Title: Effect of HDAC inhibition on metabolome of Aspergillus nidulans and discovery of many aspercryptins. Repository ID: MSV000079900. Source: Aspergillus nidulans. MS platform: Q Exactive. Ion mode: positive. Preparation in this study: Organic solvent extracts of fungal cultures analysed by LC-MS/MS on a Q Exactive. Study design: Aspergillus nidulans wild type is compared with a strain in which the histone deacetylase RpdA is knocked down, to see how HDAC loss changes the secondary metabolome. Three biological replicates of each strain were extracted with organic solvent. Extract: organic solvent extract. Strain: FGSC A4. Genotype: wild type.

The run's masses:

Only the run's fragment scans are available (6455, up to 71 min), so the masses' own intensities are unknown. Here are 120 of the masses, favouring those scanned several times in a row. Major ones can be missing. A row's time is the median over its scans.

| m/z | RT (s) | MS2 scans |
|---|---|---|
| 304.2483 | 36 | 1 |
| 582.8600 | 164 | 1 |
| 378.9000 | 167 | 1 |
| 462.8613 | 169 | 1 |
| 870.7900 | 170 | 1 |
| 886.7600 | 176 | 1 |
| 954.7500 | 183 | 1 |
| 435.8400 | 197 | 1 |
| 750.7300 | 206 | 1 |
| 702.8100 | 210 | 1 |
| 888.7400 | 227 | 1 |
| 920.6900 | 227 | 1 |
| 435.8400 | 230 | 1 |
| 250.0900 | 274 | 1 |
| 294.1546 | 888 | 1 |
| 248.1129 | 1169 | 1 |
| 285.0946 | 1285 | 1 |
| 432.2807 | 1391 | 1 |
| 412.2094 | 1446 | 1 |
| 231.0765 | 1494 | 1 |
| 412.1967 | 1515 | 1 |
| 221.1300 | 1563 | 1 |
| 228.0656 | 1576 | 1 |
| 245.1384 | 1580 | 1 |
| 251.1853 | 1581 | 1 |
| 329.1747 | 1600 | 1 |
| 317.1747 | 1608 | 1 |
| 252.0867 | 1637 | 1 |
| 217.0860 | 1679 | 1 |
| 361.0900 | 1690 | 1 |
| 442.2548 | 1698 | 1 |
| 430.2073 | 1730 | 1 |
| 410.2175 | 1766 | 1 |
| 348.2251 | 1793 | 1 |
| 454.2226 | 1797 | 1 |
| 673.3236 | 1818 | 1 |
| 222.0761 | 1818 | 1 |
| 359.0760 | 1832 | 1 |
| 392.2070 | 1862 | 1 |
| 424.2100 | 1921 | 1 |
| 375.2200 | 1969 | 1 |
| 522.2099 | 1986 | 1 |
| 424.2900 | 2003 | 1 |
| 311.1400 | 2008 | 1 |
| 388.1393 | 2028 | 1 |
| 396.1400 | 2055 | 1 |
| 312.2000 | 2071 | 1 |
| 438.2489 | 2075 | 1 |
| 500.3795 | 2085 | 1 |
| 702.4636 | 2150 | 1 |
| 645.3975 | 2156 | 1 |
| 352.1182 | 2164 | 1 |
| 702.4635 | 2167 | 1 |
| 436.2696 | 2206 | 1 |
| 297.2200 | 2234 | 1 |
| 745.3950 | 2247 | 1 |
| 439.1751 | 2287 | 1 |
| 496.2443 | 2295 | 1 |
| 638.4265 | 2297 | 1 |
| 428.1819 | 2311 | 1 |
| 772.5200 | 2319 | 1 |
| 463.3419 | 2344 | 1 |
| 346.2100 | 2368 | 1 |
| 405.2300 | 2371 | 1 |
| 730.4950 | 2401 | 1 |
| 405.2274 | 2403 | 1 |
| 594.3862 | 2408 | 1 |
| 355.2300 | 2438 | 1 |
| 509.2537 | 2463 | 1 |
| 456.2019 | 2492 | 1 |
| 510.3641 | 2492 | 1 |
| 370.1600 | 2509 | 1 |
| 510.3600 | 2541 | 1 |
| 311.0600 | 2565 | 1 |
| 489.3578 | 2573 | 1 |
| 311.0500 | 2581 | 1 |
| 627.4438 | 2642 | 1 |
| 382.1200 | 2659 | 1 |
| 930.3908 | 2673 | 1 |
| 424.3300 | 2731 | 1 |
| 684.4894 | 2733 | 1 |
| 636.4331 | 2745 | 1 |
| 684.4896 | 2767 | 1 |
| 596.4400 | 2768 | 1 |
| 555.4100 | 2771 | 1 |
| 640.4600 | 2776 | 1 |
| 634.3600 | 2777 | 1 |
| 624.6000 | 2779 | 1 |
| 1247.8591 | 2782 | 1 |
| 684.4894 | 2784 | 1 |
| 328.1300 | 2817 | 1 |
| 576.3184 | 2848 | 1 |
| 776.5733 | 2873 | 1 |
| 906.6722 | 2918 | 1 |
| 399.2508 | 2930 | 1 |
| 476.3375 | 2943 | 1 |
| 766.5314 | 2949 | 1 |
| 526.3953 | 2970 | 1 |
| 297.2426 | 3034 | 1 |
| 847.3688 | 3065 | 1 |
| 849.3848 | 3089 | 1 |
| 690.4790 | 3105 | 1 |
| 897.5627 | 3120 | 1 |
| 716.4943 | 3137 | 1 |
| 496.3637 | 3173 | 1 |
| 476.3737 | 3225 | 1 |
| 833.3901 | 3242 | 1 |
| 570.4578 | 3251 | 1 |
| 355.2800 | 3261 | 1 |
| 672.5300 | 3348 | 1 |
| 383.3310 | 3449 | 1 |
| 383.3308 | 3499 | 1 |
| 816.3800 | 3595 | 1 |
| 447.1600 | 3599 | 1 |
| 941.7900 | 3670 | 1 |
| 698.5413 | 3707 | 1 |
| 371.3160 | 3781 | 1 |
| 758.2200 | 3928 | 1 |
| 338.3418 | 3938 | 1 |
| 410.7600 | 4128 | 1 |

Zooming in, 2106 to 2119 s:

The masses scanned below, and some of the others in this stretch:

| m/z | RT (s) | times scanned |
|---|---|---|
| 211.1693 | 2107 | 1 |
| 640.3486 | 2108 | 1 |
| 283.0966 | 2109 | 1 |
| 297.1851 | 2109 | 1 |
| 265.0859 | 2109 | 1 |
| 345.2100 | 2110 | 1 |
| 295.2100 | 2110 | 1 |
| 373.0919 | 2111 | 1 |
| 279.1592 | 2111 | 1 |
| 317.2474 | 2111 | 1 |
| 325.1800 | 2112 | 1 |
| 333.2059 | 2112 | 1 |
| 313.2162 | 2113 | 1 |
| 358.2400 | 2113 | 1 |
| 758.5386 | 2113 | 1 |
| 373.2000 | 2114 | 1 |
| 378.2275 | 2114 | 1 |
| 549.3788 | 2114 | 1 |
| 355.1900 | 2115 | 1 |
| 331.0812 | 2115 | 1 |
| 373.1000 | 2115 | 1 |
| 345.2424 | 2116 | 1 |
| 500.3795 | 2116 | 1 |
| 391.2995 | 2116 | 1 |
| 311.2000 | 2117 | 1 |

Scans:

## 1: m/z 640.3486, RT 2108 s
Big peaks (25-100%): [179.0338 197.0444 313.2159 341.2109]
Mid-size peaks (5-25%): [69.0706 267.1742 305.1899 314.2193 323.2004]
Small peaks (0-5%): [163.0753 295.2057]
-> Small ions: 69.0706 C5H9+. Candidate ion formulas, none certain: C36H50NO9+ 0.50.

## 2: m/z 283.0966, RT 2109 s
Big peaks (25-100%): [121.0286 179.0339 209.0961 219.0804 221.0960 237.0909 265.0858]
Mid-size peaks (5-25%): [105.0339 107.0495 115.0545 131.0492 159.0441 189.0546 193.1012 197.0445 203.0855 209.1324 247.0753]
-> Ion formula C17H15O4+; adduct and structure open.
Peak formulas, by exact mass: 105.0339 C7H5O+; 107.0495 C7H7O+; 115.0545 C9H7+; 121.0286 C7H5O2+; 131.0492 C9H7O+; 159.0441 C10H7O2+; 179.0339 C9H7O4+; 189.0546 C11H9O3+ (C6H6O lost); 193.1012 C15H13+ (C2H2O4 lost); 203.0855 C16H11+ (CH4O4 lost); 209.0961 C15H13O+ (C2H2O3 lost); 219.0804 C16H11O+ (CH2O2 + H2O lost); 221.0960 C16H13O+ (CH2O3 lost); 237.0909 C16H13O2+ (CH2O2 lost); 247.0753 C17H11O2+ (2 H2O lost); 265.0858 C17H13O3+ (H2O lost)

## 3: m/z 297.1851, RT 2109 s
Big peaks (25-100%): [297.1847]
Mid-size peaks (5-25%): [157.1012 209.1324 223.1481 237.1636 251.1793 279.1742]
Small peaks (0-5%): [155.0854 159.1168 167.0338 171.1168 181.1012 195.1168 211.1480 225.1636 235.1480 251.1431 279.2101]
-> Ion formula C20H25O2+; adduct and structure open.
Peak formulas, by exact mass: 155.0854 C12H11+; 157.1012 C12H13+; 159.1168 C12H15+; 171.1168 C13H15+; 181.1012 C14H13+; 195.1168 C15H15+; 209.1324 C16H17+ (C4H8O2 lost); 211.1480 C16H19+ (C4H6O2 lost); 223.1481 C17H19+ (C3H6O2 lost); 225.1636 C17H21+ (C3H4O2 lost); 235.1480 C18H19+ (C2H6O2 lost); 237.1636 C18H21+ (C2H4O2 lost); 251.1431 C18H19O+ (C2H6O lost); 251.1793 C19H23+ (CH2O2 lost); 279.1742 C20H23O+ (H2O lost); 297.1847 C20H25O2+ (precursor)

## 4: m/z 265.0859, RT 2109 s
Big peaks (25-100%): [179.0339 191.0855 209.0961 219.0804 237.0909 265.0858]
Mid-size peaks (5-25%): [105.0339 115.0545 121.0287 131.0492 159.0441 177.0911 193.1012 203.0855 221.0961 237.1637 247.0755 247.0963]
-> Ion formula C17H13O3+; adduct and structure open.
Peak formulas, by exact mass: 105.0339 C7H5O+; 115.0545 C9H7+; 121.0287 C7H5O2+; 131.0492 C9H7O+; 159.0441 C10H7O2+; 191.0855 C15H11+ (C2H2O3 lost); 193.1012 C15H13+ (C2O3 lost); 203.0855 C16H11+ (CH2O3 lost); 209.0961 C15H13O+ (C2O2 lost); 219.0804 C16H11O+ (CH2O2 lost); 221.0961 C16H13O+ (CO2 lost); 237.0909 C16H13O2+ (CO lost); 247.0755 C17H11O2+ (H2O lost); 265.0858 C17H13O3+ (precursor)

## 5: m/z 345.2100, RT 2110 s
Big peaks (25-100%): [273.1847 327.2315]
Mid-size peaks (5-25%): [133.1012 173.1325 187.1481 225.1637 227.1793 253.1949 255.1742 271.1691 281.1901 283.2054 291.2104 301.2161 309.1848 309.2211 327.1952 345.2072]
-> Likely calcium adduct ion: CaC17H36NOCl+.

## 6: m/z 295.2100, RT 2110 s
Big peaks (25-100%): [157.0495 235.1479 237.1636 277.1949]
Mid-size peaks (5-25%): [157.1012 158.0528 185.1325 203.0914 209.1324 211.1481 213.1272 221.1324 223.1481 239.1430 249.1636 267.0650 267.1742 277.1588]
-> Not annotated.

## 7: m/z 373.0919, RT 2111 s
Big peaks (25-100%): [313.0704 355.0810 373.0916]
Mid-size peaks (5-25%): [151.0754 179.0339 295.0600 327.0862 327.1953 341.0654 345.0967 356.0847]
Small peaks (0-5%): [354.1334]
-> Likely formula C19H16O8 ([M+H]+, ion C19H17O8+).
Peak formulas, by exact mass: 151.0754 C9H11O2+; 179.0339 C9H7O4+; 295.0600 C17H11O5+ (C2H6O3 lost); 313.0704 C17H13O6+ (C2H4O2 lost); 327.0862 C18H15O6+ (CH2O2 lost); 341.0654 C18H13O7+ (CH4O lost); 345.0967 C18H17O7+ (CO lost); 355.0810 C19H15O7+ (H2O lost); 373.0916 C19H17O8+ (precursor)

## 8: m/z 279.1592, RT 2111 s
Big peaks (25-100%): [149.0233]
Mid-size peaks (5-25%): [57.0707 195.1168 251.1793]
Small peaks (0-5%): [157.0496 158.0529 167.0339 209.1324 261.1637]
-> Likely formula C16H22O4 ([M+H]+, ion C16H23O4+). Likely class: Benzene and substituted derivatives.
Peak formulas, by exact mass: 57.0707 C4H9+; 149.0233 C8H5O3+; 195.1168 C15H15+

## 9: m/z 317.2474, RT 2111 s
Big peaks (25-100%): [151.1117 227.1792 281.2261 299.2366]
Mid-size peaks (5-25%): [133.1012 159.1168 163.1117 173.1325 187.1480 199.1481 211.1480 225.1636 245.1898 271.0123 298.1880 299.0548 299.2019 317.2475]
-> Ion formula C21H33O2+; adduct and structure open.
Candidates for C21H32O2 [M+H]+, with the chance of each: 0.07 pregnenolone, CC(=O)C1CCC2C3CC=C4CC(O)CCC4(C)C3CCC12C; 0.06 C=CC12CCC(C)(O)CC1=CCC1C2CCC2(C)C(O)CCC12; 0.05 CC(=O)C1CCC2C3CCC4(C)CC(=O)CCC4C3CCC12C; 0.82 none of these
Peak formulas, by exact mass: 133.1012 C10H13+; 151.1117 C10H15O+; 159.1168 C12H15+; 163.1117 C11H15O+; 173.1325 C13H17+; 187.1480 C14H19+; 199.1481 C15H19+; 227.1792 C17H23+ (C4H10O2 lost); 245.1898 C17H25O+ (C4H8O lost); 281.2261 C21H29+ (2 H2O lost); 299.2366 C21H31O+ (H2O lost); 317.2475 C21H33O2+ (precursor)

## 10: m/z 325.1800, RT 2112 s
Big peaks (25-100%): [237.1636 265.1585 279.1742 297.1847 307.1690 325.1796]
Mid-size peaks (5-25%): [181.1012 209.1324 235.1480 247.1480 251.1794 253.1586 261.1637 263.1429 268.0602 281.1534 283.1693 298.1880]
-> Ion formula C21H25O3+; adduct and structure open.
Peak formulas, by exact mass: 181.1012 C14H13+; 209.1324 C16H17+; 235.1480 C18H19+ (C3H6O3 lost); 237.1636 C18H21+ (C3H4O3 lost); 247.1480 C19H19+ (C2H6O3 lost); 251.1794 C19H23+ (C2H2O3 lost); 253.1586 C18H21O+ (C3H4O2 lost); 261.1637 C20H21+ (CH2O2 + H2O lost); 263.1429 C19H19O+ (C2H6O2 lost); 265.1585 C19H21O+ (C2H4O2 lost); 279.1742 C20H23O+ (CH2O2 lost); 281.1534 C19H21O2+ (C2H4O lost); 283.1693 C19H23O2+ (C2H2O lost); 297.1847 C20H25O2+ (CO lost); 307.1690 C21H23O2+ (H2O lost); 325.1796 C21H25O3+ (precursor)

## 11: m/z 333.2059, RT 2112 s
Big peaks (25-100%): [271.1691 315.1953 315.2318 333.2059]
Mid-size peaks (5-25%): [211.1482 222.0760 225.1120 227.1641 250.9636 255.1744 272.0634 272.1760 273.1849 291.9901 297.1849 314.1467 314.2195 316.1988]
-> Likely formula C20H28O4 ([M+H]+, ion C20H29O4+).
Peak formulas, by exact mass: 211.1482 C16H19+; 225.1120 C12H17O4+; 227.1641 C13H23O3+; 255.1744 C18H23O+ (C2H6O3 lost); 271.1691 C18H23O2+ (C2H6O2 lost); 273.1849 C18H25O2+ (C2H4O2 lost); 297.1849 C20H25O2+ (2 H2O lost); 315.1953 C20H27O3+ (H2O lost); 333.2059 C20H29O4+ (precursor)

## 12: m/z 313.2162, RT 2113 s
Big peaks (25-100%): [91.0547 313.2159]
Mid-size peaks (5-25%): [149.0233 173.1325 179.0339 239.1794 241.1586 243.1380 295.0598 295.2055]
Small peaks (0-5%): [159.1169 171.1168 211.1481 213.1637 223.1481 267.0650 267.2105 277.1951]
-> Ion formula C21H29O2+; adduct and structure open.
Peak formulas, by exact mass: 91.0547 C7H7+; 159.1169 C12H15+; 171.1168 C13H15+; 173.1325 C13H17+; 211.1481 C16H19+; 213.1637 C16H21+; 223.1481 C17H19+ (C4H10O2 lost); 239.1794 C18H23+ (C3H6O2 lost); 241.1586 C17H21O+ (C4H8O lost); 243.1380 C16H19O2+ (C5H10 lost); 267.2105 C20H27+ (CH2O2 lost); 277.1951 C21H25+ (2 H2O lost); 295.2055 C21H27O+ (H2O lost); 313.2159 C21H29O2+ (precursor)

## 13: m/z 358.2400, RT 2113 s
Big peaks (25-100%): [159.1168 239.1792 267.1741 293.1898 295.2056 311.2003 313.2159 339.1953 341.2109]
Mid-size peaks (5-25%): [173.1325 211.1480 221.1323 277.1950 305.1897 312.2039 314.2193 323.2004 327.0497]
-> Unknown.

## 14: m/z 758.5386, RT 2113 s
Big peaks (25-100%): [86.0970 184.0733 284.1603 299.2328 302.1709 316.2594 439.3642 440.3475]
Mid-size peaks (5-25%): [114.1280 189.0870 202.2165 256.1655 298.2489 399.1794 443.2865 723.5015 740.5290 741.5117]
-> Neutral losses: NH3 to 741.5117. Small ions: 114.1280 C7H16N+, 86.0970 C5H12N+.

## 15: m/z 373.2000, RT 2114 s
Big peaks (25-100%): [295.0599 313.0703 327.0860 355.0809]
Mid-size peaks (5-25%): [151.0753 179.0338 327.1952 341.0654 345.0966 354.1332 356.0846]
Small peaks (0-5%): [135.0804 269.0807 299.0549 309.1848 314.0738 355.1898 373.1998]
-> Best ion formula, uncertain: C22H29O5+. This ion alone may not settle the call. Much of the strong signal is not assigned to this ion.

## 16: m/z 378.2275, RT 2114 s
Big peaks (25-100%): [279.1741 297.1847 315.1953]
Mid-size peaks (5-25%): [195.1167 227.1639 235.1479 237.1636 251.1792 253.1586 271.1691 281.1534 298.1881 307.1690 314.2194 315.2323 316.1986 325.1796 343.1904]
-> Likely formula C21H28O5 ([M+NH4]+, ion C21H32NO5+).
Peak formulas, by exact mass: 195.1167 C15H15+; 227.1639 C13H23O3+; 235.1479 C18H19+; 237.1636 C18H21+; 251.1792 C19H23+; 253.1586 C18H21O+; 271.1691 C18H23O2+; 279.1741 C20H23O+; 281.1534 C19H21O2+; 297.1847 C20H25O2+; 307.1690 C21H23O2+; 315.1953 C20H27O3+ (CH5NO2 lost); 325.1796 C21H25O3+ (2 H2O + NH3 lost); 343.1904 C21H27O4+ (H2O + NH3 lost)

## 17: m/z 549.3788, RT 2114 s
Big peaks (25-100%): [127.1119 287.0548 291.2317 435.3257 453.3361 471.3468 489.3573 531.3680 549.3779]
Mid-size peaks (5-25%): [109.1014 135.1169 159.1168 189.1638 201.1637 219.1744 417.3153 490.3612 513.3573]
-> Ion formula C32H53O7+; adduct and structure open.
Peak formulas, by exact mass: 109.1014 C8H13+; 127.1119 C8H15O+; 135.1169 C10H15+; 159.1168 C12H15+; 189.1638 C14H21+; 201.1637 C15H21+; 219.1744 C15H23O+; 291.2317 C19H31O2+; 417.3153 C30H41O+; 435.3257 C30H43O2+; 453.3361 C30H45O3+; 471.3468 C30H47O4+ (C2H6O3 lost); 489.3573 C30H49O5+ (C2H4O2 lost); 513.3573 C32H49O5+ (2 H2O lost); 531.3680 C32H51O6+ (H2O lost); 549.3779 C32H53O7+ (precursor)

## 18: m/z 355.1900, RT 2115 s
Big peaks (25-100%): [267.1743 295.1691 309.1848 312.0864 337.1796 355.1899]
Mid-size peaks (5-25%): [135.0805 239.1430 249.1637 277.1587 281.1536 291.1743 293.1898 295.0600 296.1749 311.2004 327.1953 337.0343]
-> Ion formula C22H27O4+; adduct and structure open.
Candidates, with the chance of each: 0.05 CC(=O)C12CCC(C)=CCC13CCC2C(C)(C=CC=C(C)C(=O)O)OC3=O as [M+H-H2O]+; 0.05 CC12CCC(=O)C=C1C=CC1C3CCC4(CCC(=O)O4)C3(C)CC3OC312 as [M+H]+; 0.90 none of these
Peak formulas, by exact mass: 135.0805 C9H11O+; 239.1430 C17H19O+; 249.1637 C19H21+; 267.1743 C19H23O+ (C3H4O3 lost); 277.1587 C20H21O+ (C2H6O3 lost); 281.1536 C19H21O2+ (C3H6O2 lost); 291.1743 C21H23O+ (CH2O2 + H2O lost); 293.1898 C21H25O+ (CH2O3 lost); 295.1691 C20H23O2+ (C2H4O2 lost); 309.1848 C21H25O2+ (CH2O2 lost); 311.2004 C21H27O2+ (CO2 lost); 327.1953 C21H27O3+ (CO lost); 337.1796 C22H25O3+ (H2O lost); 355.1899 C22H27O4+ (precursor)

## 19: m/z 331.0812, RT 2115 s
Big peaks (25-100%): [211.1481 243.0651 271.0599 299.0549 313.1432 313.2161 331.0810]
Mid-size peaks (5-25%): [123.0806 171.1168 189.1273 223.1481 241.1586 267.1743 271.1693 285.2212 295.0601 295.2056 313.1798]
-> Ion formula C17H15O7+; adduct and structure open.
Peak formulas, by exact mass: 243.0651 C14H11O4+ (C3H4O3 lost); 271.0599 C15H11O5+ (C2H4O2 lost); 295.0601 C17H11O5+ (2 H2O lost); 299.0549 C16H11O6+ (CH4O lost); 331.0810 C17H15O7+ (precursor)

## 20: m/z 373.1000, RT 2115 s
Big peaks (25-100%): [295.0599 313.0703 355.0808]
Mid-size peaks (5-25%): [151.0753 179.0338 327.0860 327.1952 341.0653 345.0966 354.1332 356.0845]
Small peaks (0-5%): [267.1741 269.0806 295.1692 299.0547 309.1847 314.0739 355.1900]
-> Likely calcium adduct ion: CaC15H25O6S+.

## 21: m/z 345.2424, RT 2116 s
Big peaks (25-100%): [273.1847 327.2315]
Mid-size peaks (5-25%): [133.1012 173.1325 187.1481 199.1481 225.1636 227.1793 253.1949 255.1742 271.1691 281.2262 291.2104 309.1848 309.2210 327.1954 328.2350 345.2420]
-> Ion formula C22H33O3+; adduct and structure open.
Peak formulas, by exact mass: 133.1012 C10H13+; 173.1325 C13H17+; 187.1481 C14H19+; 199.1481 C15H19+; 225.1636 C17H21+; 227.1793 C17H23+; 253.1949 C19H25+ (C3H8O3 lost); 255.1742 C18H23O+ (C4H10O2 lost); 271.1691 C18H23O2+ (C4H10O lost); 273.1847 C18H25O2+ (C4H8O lost); 281.2262 C21H29+ (CH2O2 + H2O lost); 291.2104 C22H27+ (3 H2O lost); 309.2210 C22H29O+ (2 H2O lost); 327.2315 C22H31O2+ (H2O lost); 345.2420 C22H33O3+ (precursor)

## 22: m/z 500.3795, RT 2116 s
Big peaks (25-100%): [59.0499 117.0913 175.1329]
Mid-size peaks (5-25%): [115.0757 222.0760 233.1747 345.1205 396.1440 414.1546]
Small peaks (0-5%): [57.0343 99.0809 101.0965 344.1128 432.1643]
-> Likely PPG (8), CC(O)COC(C)COC(C)COC(C)COC(C)COC(C)COC(C)COC(C)CO (C24H50O9, [M+NH4]+).
Candidates for C24H50O9 [M+NH4]+, with the chance of each: 0.70 PPG (8), CC(O)COC(C)COC(C)COC(C)COC(C)COC(C)COC(C)COC(C)CO; 0.06 CC(O)COC(C)COC(C)COC(C)COCC(C)OCC(C)OCC(C)OCC(C)O; 0.24 none of these
Peak formulas, by exact mass: 59.0499 C3H7O+; 99.0809 C6H11O+; 115.0757 C6H11O2+; 117.0913 C6H13O2+; 175.1329 C9H19O3+; 233.1747 C12H25O4+

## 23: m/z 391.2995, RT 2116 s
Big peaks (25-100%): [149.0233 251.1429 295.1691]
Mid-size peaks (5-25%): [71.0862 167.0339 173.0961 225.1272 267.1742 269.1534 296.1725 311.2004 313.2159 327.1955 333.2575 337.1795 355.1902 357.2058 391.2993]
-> Small ions: 71.0862 C5H11+.

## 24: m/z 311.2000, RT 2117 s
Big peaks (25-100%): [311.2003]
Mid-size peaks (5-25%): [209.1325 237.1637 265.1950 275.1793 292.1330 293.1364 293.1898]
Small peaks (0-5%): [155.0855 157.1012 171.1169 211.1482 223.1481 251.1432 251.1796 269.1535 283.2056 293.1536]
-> Neutral losses: H2O to 293.1898, CO to 283.2056, 2 H2O to 275.1793, CH2O2 to 265.1950. Small ions: 171.1169 C13H15+, 157.1012 C12H13+, 155.0855 C12H11+.

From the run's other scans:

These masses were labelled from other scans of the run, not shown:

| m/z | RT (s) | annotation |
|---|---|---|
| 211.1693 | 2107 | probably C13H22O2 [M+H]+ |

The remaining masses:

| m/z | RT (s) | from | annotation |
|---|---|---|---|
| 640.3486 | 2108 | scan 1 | not assigned |
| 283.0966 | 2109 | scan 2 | C17H15O4+ |
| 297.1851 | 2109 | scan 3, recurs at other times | C20H25O2+ (perhaps background, or a peak's tail) |
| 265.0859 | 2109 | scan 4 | C17H13O3+ |
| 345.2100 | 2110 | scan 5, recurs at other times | probably a calcium adduct ion (perhaps background, or a peak's tail) |
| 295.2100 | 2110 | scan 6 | not assigned |
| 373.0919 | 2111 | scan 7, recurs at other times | probably C19H16O8 [M+H]+ (perhaps background, or a peak's tail) |
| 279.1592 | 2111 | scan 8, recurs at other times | probably C16H22O4 [M+H]+ (perhaps background, or a peak's tail) |
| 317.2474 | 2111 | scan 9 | C21H33O2+ |
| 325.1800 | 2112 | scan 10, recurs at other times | C21H25O3+ (perhaps background, or a peak's tail) |
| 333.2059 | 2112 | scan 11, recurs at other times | probably C20H28O4 [M+H]+ (perhaps background, or a peak's tail) |
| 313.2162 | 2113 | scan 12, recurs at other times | C21H29O2+ (perhaps background, or a peak's tail) |
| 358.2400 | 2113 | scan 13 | not assigned |
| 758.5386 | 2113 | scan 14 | not assigned |
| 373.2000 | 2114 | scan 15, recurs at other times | tentatively C22H29O5+ (the spectrum may be mixed) (perhaps background, or a peak's tail) |
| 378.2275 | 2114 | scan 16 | probably C21H28O5 [M+NH4]+ |
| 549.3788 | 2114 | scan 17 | C32H53O7+ |
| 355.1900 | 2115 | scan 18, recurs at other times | C22H27O4+ (perhaps background, or a peak's tail) |
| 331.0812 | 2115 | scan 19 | C17H15O7+ |
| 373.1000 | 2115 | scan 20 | probably a calcium adduct ion |
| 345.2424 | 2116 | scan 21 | C22H33O3+ |
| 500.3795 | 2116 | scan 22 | likely PPG (8), C24H50O9 [M+NH4]+, usually a lab contaminant |
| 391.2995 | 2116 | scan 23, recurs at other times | not assigned (perhaps background, or a peak's tail) |
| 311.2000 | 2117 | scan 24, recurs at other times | not assigned (perhaps background, or a peak's tail) |